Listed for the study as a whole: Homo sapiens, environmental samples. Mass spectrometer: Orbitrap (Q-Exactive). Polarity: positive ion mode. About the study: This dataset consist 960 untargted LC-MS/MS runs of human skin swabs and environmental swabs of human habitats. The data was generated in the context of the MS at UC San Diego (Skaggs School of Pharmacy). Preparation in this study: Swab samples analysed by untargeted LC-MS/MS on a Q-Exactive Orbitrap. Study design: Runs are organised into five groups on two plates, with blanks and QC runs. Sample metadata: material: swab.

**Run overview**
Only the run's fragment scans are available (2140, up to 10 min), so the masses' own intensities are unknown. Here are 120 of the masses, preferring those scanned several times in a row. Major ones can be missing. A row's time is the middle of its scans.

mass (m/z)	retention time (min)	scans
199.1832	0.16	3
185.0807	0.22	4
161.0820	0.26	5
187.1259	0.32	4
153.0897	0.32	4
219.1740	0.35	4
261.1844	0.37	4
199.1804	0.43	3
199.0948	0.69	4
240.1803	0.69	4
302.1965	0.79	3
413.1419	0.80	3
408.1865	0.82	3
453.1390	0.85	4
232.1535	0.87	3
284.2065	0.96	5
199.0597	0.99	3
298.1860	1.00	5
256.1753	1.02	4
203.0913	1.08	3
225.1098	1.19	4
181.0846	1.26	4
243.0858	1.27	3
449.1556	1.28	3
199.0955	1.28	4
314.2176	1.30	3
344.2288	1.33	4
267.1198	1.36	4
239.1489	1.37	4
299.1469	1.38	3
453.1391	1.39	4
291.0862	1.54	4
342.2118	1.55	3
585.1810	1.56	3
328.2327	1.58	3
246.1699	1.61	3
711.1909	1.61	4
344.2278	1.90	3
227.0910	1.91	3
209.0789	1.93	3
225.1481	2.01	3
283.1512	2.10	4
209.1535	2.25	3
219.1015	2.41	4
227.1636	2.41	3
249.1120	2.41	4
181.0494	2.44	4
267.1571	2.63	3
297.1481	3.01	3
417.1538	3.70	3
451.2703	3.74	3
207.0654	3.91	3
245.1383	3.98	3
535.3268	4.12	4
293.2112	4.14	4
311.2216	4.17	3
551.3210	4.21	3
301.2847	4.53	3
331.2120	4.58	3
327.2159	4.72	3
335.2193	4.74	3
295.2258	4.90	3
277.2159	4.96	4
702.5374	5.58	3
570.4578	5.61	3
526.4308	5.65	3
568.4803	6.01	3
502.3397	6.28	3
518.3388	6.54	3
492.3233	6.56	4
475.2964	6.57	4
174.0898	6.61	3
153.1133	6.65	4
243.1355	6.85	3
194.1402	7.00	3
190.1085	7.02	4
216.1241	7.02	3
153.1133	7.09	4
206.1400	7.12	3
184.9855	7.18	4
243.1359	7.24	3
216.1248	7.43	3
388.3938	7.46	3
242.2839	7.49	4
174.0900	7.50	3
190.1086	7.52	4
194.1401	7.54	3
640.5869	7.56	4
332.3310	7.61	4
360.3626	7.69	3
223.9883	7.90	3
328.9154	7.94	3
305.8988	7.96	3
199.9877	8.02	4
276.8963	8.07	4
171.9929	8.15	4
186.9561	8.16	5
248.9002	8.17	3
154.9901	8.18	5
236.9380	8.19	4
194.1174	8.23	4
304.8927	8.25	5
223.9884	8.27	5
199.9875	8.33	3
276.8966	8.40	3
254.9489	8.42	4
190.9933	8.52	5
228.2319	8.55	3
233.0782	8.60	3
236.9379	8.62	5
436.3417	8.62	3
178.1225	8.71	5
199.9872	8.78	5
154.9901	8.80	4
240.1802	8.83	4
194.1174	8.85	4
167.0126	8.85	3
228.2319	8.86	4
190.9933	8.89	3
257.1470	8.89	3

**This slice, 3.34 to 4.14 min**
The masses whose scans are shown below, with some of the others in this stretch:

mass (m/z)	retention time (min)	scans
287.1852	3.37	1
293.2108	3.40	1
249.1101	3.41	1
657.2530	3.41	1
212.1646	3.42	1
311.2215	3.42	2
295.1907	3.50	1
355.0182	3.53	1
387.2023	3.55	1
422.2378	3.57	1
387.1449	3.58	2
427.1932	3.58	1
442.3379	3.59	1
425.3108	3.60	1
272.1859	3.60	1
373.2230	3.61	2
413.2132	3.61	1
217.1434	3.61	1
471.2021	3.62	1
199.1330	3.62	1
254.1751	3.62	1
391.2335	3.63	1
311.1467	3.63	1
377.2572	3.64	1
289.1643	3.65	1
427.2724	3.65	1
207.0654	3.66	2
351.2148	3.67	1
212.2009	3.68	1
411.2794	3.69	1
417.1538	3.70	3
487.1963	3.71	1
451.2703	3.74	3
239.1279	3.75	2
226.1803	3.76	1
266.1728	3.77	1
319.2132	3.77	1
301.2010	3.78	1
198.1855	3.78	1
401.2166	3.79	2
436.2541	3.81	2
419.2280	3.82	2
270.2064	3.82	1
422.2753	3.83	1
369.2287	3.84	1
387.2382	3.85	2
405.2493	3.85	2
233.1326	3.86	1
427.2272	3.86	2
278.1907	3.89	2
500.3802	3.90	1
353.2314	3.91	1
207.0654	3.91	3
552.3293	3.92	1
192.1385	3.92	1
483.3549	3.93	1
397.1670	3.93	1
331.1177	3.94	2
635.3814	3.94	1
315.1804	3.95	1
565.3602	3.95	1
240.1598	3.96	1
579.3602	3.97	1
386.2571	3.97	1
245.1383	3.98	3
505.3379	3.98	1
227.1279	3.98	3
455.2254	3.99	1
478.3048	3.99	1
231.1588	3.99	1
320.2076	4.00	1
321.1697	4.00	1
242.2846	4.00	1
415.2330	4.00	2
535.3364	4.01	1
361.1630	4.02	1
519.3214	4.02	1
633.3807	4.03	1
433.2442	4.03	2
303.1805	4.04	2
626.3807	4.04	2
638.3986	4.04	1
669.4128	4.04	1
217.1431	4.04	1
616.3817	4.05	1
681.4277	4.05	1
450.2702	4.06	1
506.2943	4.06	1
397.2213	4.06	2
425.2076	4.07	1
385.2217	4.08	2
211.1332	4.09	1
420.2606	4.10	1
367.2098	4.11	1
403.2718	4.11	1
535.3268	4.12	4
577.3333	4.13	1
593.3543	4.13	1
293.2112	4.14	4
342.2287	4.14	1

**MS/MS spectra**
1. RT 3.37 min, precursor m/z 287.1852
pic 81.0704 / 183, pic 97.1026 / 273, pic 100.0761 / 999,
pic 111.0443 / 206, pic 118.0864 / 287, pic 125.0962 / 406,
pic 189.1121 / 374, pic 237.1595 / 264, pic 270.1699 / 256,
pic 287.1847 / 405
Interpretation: Ion formula probably C15H27O5+.

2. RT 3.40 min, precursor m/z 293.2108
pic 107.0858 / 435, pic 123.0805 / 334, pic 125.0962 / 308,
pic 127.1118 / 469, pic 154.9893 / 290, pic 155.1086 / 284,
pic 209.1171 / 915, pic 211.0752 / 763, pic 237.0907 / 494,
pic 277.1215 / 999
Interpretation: The ion is C18H29O3+.
Peak assignments:
- 107.0858 C8H11+
- 123.0805 C8H11O+
- 125.0962 C8H13O+
- 127.1118 C8H15O+
- 209.1171 C12H17O3+

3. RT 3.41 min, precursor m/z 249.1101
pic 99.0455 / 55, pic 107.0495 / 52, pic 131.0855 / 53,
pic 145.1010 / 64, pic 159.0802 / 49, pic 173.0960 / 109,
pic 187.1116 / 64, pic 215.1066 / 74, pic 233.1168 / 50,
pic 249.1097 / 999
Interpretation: C12H18NaO4+; most likely C12H18O4 as [M+Na]+. No structure assigned. This scan alone may not settle the call.
Peak assignments:
- 107.0495 C7H7O+
- 131.0855 C10H11+
- 145.1010 C11H13+
- 159.0802 C11H11O+
- 173.0960 C12H13O+
- 249.1097 precursor

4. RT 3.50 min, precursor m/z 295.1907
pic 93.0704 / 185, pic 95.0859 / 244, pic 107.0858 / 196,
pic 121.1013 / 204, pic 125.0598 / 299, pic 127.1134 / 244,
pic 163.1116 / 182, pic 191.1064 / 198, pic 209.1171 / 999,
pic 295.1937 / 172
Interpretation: C17H27O4+; most likely C17H26O4 as [M+H]+. No structure assigned.
Peak assignments:
- 93.0704 C7H9+
- 95.0859 C7H11+
- 107.0858 C8H11+
- 121.1013 C9H13+
- 125.0598 C7H9O2+
- 163.1116 C11H15O+
- 191.1064 C12H15O2+
- 209.1171 C12H17O3+
- 295.1937 precursor

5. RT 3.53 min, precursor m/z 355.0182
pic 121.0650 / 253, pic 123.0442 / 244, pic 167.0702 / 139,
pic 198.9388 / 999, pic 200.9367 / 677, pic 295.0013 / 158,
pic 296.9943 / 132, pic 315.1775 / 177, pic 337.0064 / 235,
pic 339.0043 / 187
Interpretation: C15H16BrO5+; most likely C15H15BrO5 as [M+H]+. No structure assigned.
Peak assignments:
- 121.0650 C8H9O+
- 123.0442 C7H7O2+
- 167.0702 C9H11O3+
- 198.9388 C7H4BrO2+
- 337.0064 C15H14BrO4+

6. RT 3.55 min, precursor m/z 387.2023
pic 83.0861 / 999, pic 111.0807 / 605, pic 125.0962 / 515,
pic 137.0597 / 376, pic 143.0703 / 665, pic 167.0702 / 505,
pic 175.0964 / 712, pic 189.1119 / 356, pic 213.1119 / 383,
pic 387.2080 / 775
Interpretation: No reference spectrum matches. Ranked ion formulas (unconfirmed): C20H27N4O4+, score 0.44; C19H31O8+, score 0.18. By mass alone: 125.0962 C8H13O+, 111.0807 C7H11O+, 83.0861 C6H11+.

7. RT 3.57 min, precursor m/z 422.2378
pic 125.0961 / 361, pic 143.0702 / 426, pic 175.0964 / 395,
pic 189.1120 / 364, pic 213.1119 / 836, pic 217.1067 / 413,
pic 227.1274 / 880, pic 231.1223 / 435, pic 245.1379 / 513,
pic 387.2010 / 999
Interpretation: Ion formula probably C19H36NO9+.
Peak assignments:
- 125.0961 C8H13O+
- 143.0702 C7H11O3+
- 175.0964 C8H15O4+
- 189.1120 C9H17O4+
- 213.1119 C11H17O4+
- 217.1067 C10H17O5+
- 227.1274 C12H19O4+
- 231.1223 C11H19O5+
- 245.1379 C12H21O5+
- 387.2010 C19H31O8+

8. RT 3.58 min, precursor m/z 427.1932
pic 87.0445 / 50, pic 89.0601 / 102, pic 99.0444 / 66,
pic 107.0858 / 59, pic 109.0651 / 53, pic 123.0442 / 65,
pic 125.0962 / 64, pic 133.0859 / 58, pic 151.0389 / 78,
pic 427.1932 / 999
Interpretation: Ion formula probably C19H32NaO9+. This scan alone may not settle the call.
Peak assignments:
- 87.0445 C4H7O2+
- 89.0601 C4H9O2+
- 99.0444 C5H7O2+
- 107.0858 C8H11+
- 109.0651 C7H9O+
- 123.0442 C7H7O2+
- 125.0962 C8H13O+
- 151.0389 C8H7O3+
- 427.1932 precursor

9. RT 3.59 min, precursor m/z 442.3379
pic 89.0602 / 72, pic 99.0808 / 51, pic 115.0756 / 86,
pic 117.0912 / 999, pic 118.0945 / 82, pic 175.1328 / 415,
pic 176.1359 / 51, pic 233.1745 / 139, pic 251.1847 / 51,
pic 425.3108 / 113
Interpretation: Likely PPG (7), CC(O)COC(C)COC(C)COC(C)COC(C)COC(C)COC(C)CO or a close isomer (C21H44O8, [M+NH4]+). Class: Organooxygen compounds.
Ranked candidates for C21H44O8 [M+NH4]+:
- PPG (7), CC(O)COC(C)COC(C)COC(C)COC(C)COC(C)COC(C)CO (44%)
- OCCCOCCCOCCCOCCCOCCCOCCCOCCCO (10%)
- CC(O)COCC(C)OCC(C)OCC(C)OCC(C)OCC(C)OCC(C)O (7%)
- not listed (39%)
Peak assignments:
- 89.0602 C4H9O2+
- 99.0808 C6H11O+
- 115.0756 C6H11O2+
- 117.0912 C6H13O2+
- 175.1328 C9H19O3+
- 233.1745 C12H25O4+
- 251.1847 C12H27O5+
- 425.3108 C21H45O8+

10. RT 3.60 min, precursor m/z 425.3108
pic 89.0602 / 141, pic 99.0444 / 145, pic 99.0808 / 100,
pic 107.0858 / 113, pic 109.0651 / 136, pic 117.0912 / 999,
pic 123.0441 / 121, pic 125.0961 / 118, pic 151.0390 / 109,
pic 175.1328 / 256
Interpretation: Appears at about the same time as scan 9, and together they fit one molecule, C21H44O8, as [M+NH4]+ there and [M+H]+ here. Likely PPG (7), CC(O)COC(C)COC(C)COC(C)COC(C)COC(C)COC(C)CO or a close isomer (C21H44O8, [M+H]+). Class: Organooxygen compounds.
Ranked candidates for C21H44O8 [M+H]+:
- PPG (7), CC(O)COC(C)COC(C)COC(C)COC(C)COC(C)COC(C)CO (34%)
- OCCCOCCCOCCCOCCCOCCCOCCCOCCCO (5%)
- CC(O)COCC(C)OCC(C)OCC(C)OCC(C)OCC(C)OCC(C)O (4%)
- not listed (57%)
Peak assignments:
- 89.0602 C4H9O2+
- 99.0444 C5H7O2+
- 99.0808 C6H11O+
- 107.0858 C8H11+
- 109.0651 C7H9O+
- 117.0912 C6H13O2+
- 123.0441 C7H7O2+
- 125.0961 C8H13O+
- 151.0390 C8H7O3+
- 175.1328 C9H19O3+

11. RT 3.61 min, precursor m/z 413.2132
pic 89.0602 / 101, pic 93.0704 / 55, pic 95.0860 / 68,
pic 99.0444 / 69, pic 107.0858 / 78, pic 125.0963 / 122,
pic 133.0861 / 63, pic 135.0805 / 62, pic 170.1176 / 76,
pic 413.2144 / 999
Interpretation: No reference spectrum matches. Ranked ion formulas (unconfirmed): C16H33N2O10+, score 0.11. By mass alone: 135.0805 C9H11O+, 125.0963 C8H13O+, 107.0858 C8H11+, 99.0444 C5H7O2+, 95.0860 C7H11+, 93.0704 C7H9+, 89.0602 C4H9O2+. Commonly read as 89.0602 (polyethylene glycol unit), though other structures fit.

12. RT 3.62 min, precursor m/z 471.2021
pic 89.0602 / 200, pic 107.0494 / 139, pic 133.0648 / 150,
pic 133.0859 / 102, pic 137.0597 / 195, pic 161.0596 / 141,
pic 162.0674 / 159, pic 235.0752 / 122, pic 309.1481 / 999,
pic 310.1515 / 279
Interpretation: Ion formula probably C26H31O8+.
Peak assignments:
- 89.0602 C4H9O2+
- 107.0494 C7H7O+
- 133.0648 C9H9O+
- 137.0597 C8H9O2+
- 161.0596 C10H9O2+
- 162.0674 C10H10O2+•
- 235.0752 C16H11O2+
- 309.1481 C20H21O3+

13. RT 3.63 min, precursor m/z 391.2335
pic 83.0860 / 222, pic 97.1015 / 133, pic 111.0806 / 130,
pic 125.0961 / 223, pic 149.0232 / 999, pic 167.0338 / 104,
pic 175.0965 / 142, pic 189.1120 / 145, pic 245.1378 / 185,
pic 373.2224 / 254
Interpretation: Ion formula probably C19H35O8+.
Peak assignments:
- 83.0860 C6H11+
- 97.1015 C7H13+
- 111.0806 C7H11O+
- 125.0961 C8H13O+
- 149.0232 C8H5O3+
- 167.0338 C8H7O4+
- 175.0965 C8H15O4+
- 189.1120 C9H17O4+
- 245.1378 C12H21O5+
- 373.2224 C19H33O7+

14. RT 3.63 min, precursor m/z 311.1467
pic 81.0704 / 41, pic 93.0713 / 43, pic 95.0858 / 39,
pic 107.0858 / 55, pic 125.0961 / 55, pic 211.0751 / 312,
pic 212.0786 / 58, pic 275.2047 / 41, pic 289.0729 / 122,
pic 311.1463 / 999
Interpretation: The ion is C14H24NaO6+. This ion alone may not settle the call.

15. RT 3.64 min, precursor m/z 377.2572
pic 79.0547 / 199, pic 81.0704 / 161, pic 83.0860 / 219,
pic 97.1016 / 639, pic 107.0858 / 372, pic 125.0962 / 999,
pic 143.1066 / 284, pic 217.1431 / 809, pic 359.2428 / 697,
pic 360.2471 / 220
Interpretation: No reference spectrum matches. No formula scored well. By mass alone: 125.0962 C8H13O+, 107.0858 C8H11+, 97.1016 C7H13+, 83.0860 C6H11+, 81.0704 C6H9+, 79.0547 C6H7+.

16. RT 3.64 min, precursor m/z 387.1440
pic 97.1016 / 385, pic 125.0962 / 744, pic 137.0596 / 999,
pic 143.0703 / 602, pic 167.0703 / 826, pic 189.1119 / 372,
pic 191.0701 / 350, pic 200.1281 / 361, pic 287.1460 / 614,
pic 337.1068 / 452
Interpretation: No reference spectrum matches. No formula scored well. By mass alone: 125.0962 C8H13O+, 97.1016 C7H13+.

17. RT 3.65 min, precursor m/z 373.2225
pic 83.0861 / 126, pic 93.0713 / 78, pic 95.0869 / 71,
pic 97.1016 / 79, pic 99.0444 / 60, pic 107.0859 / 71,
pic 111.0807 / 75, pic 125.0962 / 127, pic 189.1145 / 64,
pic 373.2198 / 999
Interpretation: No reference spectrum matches. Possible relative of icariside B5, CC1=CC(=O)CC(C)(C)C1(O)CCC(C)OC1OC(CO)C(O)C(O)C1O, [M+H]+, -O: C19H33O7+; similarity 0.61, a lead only. No formula scored well. By mass alone: 125.0962 C8H13O+, 111.0807 C7H11O+, 107.0859 C8H11+, 99.0444 C5H7O2+, 97.1016 C7H13+, 83.0861 C6H11+.

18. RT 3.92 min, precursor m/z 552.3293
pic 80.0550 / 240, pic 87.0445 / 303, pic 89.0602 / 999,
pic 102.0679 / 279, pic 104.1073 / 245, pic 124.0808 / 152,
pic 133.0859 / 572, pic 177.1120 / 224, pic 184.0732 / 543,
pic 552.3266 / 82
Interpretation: A weak lead: LPC 18:2;O2, C26H50NO9P, [M+H]+. This scan alone may not settle the call.
Peak assignments:
- 87.0445 C4H7O2+
- 89.0602 C4H9O2+
- 104.1073 C5H14NO+
- 177.1120 C8H17O4+
- 184.0732 C5H15NO4P+
- 552.3266 precursor

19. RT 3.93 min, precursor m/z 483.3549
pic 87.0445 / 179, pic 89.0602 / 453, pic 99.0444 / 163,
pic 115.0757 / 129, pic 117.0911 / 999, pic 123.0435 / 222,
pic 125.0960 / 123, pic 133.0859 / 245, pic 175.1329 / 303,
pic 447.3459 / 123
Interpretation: Likely PPG (8), CC(O)COC(C)COC(C)COC(C)COC(C)COC(C)COC(C)COC(C)CO or a close isomer (C24H50O9, [M+H]+). This scan alone may not settle the call.
Ranked candidates for C24H50O9 [M+H]+:
- PPG (8), CC(O)COC(C)COC(C)COC(C)COC(C)COC(C)COC(C)COC(C)CO (44%)
- not listed (56%)
Peak assignments:
- 87.0445 C4H7O2+
- 89.0602 C4H9O2+
- 99.0444 C5H7O2+
- 115.0757 C6H11O2+
- 117.0911 C6H13O2+
- 123.0435 C7H7O2+
- 125.0960 C8H13O+
- 175.1329 C9H19O3+

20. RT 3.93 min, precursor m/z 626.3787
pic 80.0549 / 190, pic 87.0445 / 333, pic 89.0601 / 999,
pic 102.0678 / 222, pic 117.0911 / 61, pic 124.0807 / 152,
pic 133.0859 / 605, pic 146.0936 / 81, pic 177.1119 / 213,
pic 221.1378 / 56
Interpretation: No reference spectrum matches. No formula scored well. By mass alone: 117.0911 C6H13O2+, 89.0601 C4H9O2+, 87.0445 C4H7O2+. Commonly read as 89.0601 (polyethylene glycol unit), though other structures fit.

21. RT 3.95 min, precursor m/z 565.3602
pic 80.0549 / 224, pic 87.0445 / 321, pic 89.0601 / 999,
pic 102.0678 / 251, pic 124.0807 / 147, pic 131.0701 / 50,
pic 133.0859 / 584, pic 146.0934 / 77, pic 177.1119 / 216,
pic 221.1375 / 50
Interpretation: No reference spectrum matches. Ranked ion formulas (unconfirmed): C27H54N2O8P+, score 0.18. By mass alone: 89.0601 C4H9O2+, 87.0445 C4H7O2+. Commonly read as 89.0601 (polyethylene glycol unit), though other structures fit.

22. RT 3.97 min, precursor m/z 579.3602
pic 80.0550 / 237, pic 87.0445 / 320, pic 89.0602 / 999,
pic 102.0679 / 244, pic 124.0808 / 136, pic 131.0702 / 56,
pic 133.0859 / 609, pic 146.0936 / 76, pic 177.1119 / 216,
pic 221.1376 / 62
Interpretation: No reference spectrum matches. No formula scored well. By mass alone: 89.0602 C4H9O2+, 87.0445 C4H7O2+. Commonly read as 89.0602 (polyethylene glycol unit), though other structures fit.

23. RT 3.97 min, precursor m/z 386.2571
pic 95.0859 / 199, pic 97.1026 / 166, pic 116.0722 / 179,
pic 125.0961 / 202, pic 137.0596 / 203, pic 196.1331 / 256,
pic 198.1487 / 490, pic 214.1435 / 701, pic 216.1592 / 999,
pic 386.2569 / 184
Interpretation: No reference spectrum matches. No formula scored well. By mass alone: 125.0961 C8H13O+, 95.0859 C7H11+.

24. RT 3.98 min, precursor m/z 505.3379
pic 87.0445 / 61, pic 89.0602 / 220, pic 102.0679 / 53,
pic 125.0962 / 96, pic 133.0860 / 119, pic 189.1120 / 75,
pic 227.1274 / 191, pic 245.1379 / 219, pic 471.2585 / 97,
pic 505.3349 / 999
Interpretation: Comes out with scan 19, and the two masses fit one molecule, C24H50O9, as [M+H]+ there and [M+Na]+ here. From this scan alone: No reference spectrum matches. Ranked ion formulas (unconfirmed): C26H49O9+, score 0.23. By mass alone: 125.0962 C8H13O+, 89.0602 C4H9O2+, 87.0445 C4H7O2+. Commonly read as 89.0602 (polyethylene glycol unit), though other structures fit.

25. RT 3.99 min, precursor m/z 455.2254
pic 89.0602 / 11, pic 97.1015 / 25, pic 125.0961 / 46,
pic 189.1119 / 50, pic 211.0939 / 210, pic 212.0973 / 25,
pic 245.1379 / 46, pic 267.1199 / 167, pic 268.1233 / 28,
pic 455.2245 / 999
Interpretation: Ion formula probably C21H36NaO9+.
Peak assignments:
- 89.0602 C4H9O2+
- 97.1015 C7H13+
- 125.0961 C8H13O+
- 189.1119 C9H17O4+
- 211.0939 C9H16NaO4+
- 245.1379 C12H21O5+
- 267.1199 C12H20NaO5+
- 455.2245 precursor

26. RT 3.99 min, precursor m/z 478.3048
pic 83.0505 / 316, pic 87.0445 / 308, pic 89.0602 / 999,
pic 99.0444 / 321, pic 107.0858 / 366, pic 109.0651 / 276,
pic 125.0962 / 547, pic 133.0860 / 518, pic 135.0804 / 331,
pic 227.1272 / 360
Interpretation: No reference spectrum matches. No formula scored well. By mass alone: 125.0962 C8H13O+, 109.0651 C7H9O+, 107.0858 C8H11+, 99.0444 C5H7O2+, 89.0602 C4H9O2+, 87.0445 C4H7O2+. Commonly read as 89.0602 (polyethylene glycol unit), though other structures fit.

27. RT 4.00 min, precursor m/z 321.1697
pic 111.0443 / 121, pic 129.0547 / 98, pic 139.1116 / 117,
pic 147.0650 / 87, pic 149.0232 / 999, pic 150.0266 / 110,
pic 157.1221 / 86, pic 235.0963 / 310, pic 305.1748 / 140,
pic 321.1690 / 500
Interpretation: C18H25O5+; most likely C18H24O5 as [M+H]+. No structure assigned.
Peak assignments:
- 111.0443 C6H7O2+
- 129.0547 C6H9O3+
- 139.1116 C9H15O+
- 147.0650 C6H11O4+
- 149.0232 C8H5O3+
- 157.1221 C9H17O2+
- 235.0963 C13H15O4+
- 321.1690 precursor

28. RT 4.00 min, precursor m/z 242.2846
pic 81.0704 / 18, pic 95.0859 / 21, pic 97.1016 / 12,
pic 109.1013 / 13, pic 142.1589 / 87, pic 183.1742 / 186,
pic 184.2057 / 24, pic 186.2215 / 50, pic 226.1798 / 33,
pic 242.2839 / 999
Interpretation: The ion is C16H36N+.

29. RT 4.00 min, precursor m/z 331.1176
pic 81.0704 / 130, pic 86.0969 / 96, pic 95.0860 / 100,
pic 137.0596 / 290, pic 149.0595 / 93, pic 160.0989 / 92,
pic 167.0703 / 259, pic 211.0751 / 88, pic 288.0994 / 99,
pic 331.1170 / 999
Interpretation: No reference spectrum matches. No formula scored well. By mass alone: 95.0860 C7H11+, 86.0969 C5H12N+, 81.0704 C6H9+. Commonly read as 86.0969 (leucine or isoleucine immonium), though other structures fit.

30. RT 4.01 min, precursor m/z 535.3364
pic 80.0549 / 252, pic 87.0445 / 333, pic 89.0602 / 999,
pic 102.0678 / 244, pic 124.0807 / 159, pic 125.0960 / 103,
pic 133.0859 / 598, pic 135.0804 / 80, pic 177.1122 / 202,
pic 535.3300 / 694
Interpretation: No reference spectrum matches. Ranked ion formulas (unconfirmed): C29H47N2O7+, score 0.47. By mass alone: 89.0602 C4H9O2+, 87.0445 C4H7O2+. Commonly read as 89.0602 (polyethylene glycol unit), though other structures fit.

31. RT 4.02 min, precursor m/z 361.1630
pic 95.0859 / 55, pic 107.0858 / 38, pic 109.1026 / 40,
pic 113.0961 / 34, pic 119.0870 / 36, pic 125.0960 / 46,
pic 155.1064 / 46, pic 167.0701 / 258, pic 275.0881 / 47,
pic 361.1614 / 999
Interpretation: Ion formula probably C18H26NaO6+. This ion alone may not settle the call.
Peak assignments:
- 95.0859 C7H11+
- 107.0858 C8H11+
- 113.0961 C7H13O+
- 125.0960 C8H13O+
- 155.1064 C9H15O2+
- 167.0701 C9H11O3+
- 275.0881 C13H16NaO5+
- 361.1614 precursor

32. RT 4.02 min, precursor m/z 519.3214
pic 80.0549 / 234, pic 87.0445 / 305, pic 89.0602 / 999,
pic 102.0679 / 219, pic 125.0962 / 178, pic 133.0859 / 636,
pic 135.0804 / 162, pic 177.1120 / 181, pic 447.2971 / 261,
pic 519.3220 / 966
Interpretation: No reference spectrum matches. No formula scored well. By mass alone: 125.0962 C8H13O+, 89.0602 C4H9O2+, 87.0445 C4H7O2+. Commonly read as 89.0602 (polyethylene glycol unit), though other structures fit.

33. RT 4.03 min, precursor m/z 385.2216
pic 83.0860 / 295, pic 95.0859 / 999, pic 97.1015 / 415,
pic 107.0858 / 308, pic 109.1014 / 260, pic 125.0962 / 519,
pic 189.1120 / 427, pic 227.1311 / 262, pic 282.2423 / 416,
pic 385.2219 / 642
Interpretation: Ion formula probably C20H33O7+. This ion alone may not settle the call.
Peak assignments:
- 83.0860 C6H11+
- 95.0859 C7H11+
- 97.1015 C7H13+
- 107.0858 C8H11+
- 109.1014 C8H13+
- 125.0962 C8H13O+
- 189.1120 C9H17O4+
- 385.2219 precursor

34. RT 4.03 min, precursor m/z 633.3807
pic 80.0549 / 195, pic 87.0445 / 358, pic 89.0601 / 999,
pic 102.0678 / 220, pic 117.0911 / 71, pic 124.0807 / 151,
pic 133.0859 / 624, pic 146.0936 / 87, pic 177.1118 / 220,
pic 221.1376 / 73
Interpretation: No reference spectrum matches. No formula scored well. By mass alone: 117.0911 C6H13O2+, 89.0601 C4H9O2+, 87.0445 C4H7O2+. Commonly read as 89.0601 (polyethylene glycol unit), though other structures fit.

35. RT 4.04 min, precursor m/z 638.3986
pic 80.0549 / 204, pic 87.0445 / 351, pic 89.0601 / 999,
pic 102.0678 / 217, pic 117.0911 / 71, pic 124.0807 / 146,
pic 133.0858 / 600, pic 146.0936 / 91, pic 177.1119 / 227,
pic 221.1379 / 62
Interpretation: C27H60NO15+; most likely C27H56O15 as [M+NH4]+. No structure assigned.
Ranked candidates for C27H56O15 [M+NH4]+:
- OCCOCCOCCOCCOCCOCCOCC(O)COCCOCCOCCOCCOCCOCCO (in silico) (11%)
- COC(O)COCCOCCOCCOCCOCCOCCOCCOCCOCCOCCOCCOCCO (4%)
- not listed (85%)
Peak assignments:
- 87.0445 C4H7O2+
- 89.0601 C4H9O2+
- 117.0911 C6H13O2+
- 177.1119 C8H17O4+
- 221.1379 C10H21O5+

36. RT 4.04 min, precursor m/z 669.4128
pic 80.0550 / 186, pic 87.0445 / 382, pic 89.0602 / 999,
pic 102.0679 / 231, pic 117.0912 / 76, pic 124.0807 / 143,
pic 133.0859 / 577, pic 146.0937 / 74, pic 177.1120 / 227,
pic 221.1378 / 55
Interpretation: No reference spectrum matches. No formula scored well. By mass alone: 117.0912 C6H13O2+, 89.0602 C4H9O2+, 87.0445 C4H7O2+. Commonly read as 89.0602 (polyethylene glycol unit), though other structures fit.

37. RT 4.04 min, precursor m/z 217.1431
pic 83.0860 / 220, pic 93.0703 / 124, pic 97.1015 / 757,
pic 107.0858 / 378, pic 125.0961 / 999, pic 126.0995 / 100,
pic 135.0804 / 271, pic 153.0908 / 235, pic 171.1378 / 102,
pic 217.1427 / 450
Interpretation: Tentatively azelaic acid monoethyl ester, CCOC(=O)CCCCCCCC(=O)O (C11H20O4, [M+H]+).
Ranked candidates for C11H20O4 [M+H]+:
- azelaic acid monoethyl ester, CCOC(=O)CCCCCCCC(=O)O (55%)
- Undecanedioic acid, O=C(O)CCCCCCCCCC(=O)O (3%)
- not listed (42%)
Peak assignments:
- 83.0860 C6H11+
- 93.0703 C7H9+
- 97.1015 C7H13+
- 107.0858 C8H11+
- 125.0961 C8H13O+
- 135.0804 C9H11O+
- 153.0908 C9H13O2+
- 171.1378 C10H19O2+
- 217.1427 precursor

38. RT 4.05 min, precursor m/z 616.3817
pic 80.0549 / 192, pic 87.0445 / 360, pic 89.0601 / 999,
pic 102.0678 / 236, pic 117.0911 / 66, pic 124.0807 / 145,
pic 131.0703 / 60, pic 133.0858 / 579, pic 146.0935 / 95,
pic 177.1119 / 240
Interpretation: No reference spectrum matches. No formula scored well. By mass alone: 117.0911 C6H13O2+, 89.0601 C4H9O2+, 87.0445 C4H7O2+. Commonly read as 89.0601 (polyethylene glycol unit), though other structures fit.

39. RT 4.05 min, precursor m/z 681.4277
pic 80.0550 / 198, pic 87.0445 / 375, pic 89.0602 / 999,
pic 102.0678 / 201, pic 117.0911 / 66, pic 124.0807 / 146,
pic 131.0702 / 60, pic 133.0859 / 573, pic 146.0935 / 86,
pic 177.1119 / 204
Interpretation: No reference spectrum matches. No formula scored well. By mass alone: 117.0911 C6H13O2+, 89.0602 C4H9O2+, 87.0445 C4H7O2+. Commonly read as 89.0602 (polyethylene glycol unit), though other structures fit.

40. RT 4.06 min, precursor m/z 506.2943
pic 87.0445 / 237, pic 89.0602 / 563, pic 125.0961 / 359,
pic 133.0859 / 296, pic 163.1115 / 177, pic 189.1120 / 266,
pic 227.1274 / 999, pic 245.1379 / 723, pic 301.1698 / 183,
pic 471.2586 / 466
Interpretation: Ion formula probably C24H44NO10+. This scan alone may not settle the call.
Peak assignments:
- 87.0445 C4H7O2+
- 89.0602 C4H9O2+
- 125.0961 C8H13O+
- 163.1115 C11H15O+
- 189.1120 C9H17O4+
- 227.1274 C12H19O4+
- 245.1379 C12H21O5+
- 471.2586 C24H39O9+

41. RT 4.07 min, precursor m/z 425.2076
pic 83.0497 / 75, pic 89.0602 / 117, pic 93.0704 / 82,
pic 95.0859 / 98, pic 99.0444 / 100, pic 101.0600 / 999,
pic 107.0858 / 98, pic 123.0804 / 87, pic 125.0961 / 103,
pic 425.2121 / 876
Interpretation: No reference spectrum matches. Ranked ion formulas (unconfirmed): C22H34O6P+, score 0.47; C24H29N2O5+, score 0.25. By mass alone: 125.0961 C8H13O+, 107.0858 C8H11+, 101.0600 C5H9O2+, 99.0444 C5H7O2+, 95.0859 C7H11+, 93.0704 C7H9+, 89.0602 C4H9O2+, 83.0497 C5H7O+.

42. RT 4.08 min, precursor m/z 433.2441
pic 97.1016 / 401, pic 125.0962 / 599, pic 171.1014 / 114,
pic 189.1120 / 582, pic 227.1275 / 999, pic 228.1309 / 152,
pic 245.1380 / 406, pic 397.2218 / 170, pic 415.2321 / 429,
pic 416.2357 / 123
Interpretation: Likely magnesium adduct ion: MgC18H39N3O5S+.

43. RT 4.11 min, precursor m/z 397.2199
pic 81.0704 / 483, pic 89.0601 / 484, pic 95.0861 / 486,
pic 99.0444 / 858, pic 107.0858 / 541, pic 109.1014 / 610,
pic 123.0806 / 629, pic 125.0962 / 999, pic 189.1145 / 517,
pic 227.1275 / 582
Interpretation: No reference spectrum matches. Ranked ion formulas (unconfirmed): C21H33O7+, score 0.14. By mass alone: 125.0962 C8H13O+, 123.0806 C8H11O+, 109.1014 C8H13+, 107.0858 C8H11+, 99.0444 C5H7O2+, 95.0861 C7H11+, 89.0601 C4H9O2+, 81.0704 C6H9+. Commonly read as 89.0601 (polyethylene glycol unit), though other structures fit.

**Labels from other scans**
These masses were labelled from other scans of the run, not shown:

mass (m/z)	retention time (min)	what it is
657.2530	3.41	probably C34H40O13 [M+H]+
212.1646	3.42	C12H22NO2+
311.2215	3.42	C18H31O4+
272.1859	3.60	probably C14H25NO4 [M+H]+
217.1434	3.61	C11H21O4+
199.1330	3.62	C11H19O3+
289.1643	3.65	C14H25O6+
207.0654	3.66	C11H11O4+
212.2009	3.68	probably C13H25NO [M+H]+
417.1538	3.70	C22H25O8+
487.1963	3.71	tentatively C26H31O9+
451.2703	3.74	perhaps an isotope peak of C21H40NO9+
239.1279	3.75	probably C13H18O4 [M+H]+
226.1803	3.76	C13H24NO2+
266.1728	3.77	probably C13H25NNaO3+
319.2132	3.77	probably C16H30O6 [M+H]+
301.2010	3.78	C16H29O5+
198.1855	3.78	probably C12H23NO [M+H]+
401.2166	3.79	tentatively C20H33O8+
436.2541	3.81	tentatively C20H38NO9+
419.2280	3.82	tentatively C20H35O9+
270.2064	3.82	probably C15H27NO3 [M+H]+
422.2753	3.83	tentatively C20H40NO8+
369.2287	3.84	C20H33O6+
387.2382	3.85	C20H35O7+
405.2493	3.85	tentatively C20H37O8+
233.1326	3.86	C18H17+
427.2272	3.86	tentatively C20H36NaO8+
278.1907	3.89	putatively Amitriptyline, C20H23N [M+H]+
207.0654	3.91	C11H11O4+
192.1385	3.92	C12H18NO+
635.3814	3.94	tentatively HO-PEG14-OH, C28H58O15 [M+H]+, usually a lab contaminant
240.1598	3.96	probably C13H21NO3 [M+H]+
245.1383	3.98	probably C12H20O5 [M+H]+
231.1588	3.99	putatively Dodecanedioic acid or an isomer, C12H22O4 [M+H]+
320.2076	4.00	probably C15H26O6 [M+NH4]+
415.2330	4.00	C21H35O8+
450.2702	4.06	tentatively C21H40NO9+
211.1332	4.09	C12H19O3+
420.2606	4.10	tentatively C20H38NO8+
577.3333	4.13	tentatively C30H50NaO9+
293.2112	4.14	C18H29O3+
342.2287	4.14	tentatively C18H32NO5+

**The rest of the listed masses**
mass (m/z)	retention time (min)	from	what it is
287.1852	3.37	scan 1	tentatively C15H27O5+
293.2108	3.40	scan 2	C18H29O3+
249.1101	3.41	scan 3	probably C12H18O4 [M+Na]+
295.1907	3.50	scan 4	probably C17H26O4 [M+H]+
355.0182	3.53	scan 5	probably C15H15BrO5 [M+H]+
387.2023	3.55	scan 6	not assigned
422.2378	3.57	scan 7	tentatively C19H36NO9+
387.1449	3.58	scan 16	not assigned
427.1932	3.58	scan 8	tentatively C19H32NaO9+
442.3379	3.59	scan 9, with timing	probably [M+NH4]+ of the molecule that gives 425.3108 (likely PPG (7) or an isomer), usually a lab contaminant
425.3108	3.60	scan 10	likely PPG (7) or an isomer, C21H44O8 [M+H]+, usually a lab contaminant
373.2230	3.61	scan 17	not assigned
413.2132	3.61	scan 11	not assigned
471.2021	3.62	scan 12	tentatively C26H31O8+
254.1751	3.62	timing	probably [M+H-H2O]+ of the molecule that gives 272.1859 (C14H25NO4)
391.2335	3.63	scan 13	tentatively C19H35O8+
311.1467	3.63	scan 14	probably C14H24NaO6+
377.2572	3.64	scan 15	not assigned
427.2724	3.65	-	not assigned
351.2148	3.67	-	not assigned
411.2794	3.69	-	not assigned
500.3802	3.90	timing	probably [M+NH4]+ of the molecule that gives 483.3549 (likely PPG (8) or an isomer), usually a lab contaminant
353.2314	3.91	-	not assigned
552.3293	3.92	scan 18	tentatively LPC 18:2;O2, C26H50NO9P [M+H]+
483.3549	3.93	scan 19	likely PPG (8) or an isomer, C24H50O9 [M+H]+, usually a lab contaminant
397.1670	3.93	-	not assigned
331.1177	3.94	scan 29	not assigned
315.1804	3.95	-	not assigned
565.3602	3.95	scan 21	not assigned
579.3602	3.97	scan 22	not assigned
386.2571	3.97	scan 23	not assigned
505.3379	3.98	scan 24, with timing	probably [M+Na]+ of the molecule that gives 483.3549 (likely PPG (8) or an isomer), usually a lab contaminant
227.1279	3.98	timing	probably [M+H-H2O]+ of the molecule that gives 245.1383 (C12H20O5)
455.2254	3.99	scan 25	tentatively C21H36NaO9+
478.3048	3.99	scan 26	not assigned
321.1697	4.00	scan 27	probably C18H24O5 [M+H]+
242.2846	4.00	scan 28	probably C16H36N+
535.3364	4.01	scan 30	not assigned
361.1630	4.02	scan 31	tentatively C18H26NaO6+
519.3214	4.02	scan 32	not assigned
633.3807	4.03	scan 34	not assigned
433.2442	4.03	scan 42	probably a magnesium adduct ion
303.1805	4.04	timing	probably [M+H]+ of the molecule that gives 320.2076 (C15H26O6)
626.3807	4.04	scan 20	not assigned
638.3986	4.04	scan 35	probably C27H56O15 [M+NH4]+
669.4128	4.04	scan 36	not assigned
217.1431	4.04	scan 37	tentatively azelaic acid monoethyl ester, C11H20O4 [M+H]+
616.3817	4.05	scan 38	not assigned
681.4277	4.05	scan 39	not assigned
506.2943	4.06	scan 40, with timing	probably [2M+NH4]+ of the molecule that gives 245.1383 (C12H20O5)
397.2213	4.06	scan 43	not assigned
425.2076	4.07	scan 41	not assigned
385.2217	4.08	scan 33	tentatively C20H33O7+
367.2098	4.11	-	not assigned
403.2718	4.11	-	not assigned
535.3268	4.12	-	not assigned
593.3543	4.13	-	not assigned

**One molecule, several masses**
- At 3.60 min, 2 masses probably come from one molecule, likely PPG (7) or an isomer (C21H44O8), usually a lab contaminant: 425.3108 [M+H]+ and 442.3379 [M+NH4]+.
- At 3.60 min, 2 masses probably come from one molecule, C14H25NO4: 272.1859 [M+H]+ and 254.1751 [M+H-H2O]+.
- At 3.93 min, 3 masses probably come from one molecule, likely PPG (8) or an isomer (C24H50O9), usually a lab contaminant: 483.3549 [M+H]+, 505.3379 [M+Na]+ and 500.3802 [M+NH4]+.
- At 3.98 min, 3 masses probably come from one molecule, C12H20O5: 245.1383 [M+H]+, 227.1279 [M+H-H2O]+ and 506.2943 [2M+NH4]+.
- At 4.00 min, 2 masses probably come from one molecule, C15H26O6: 320.2076 [M+NH4]+ and 303.1805 [M+H]+.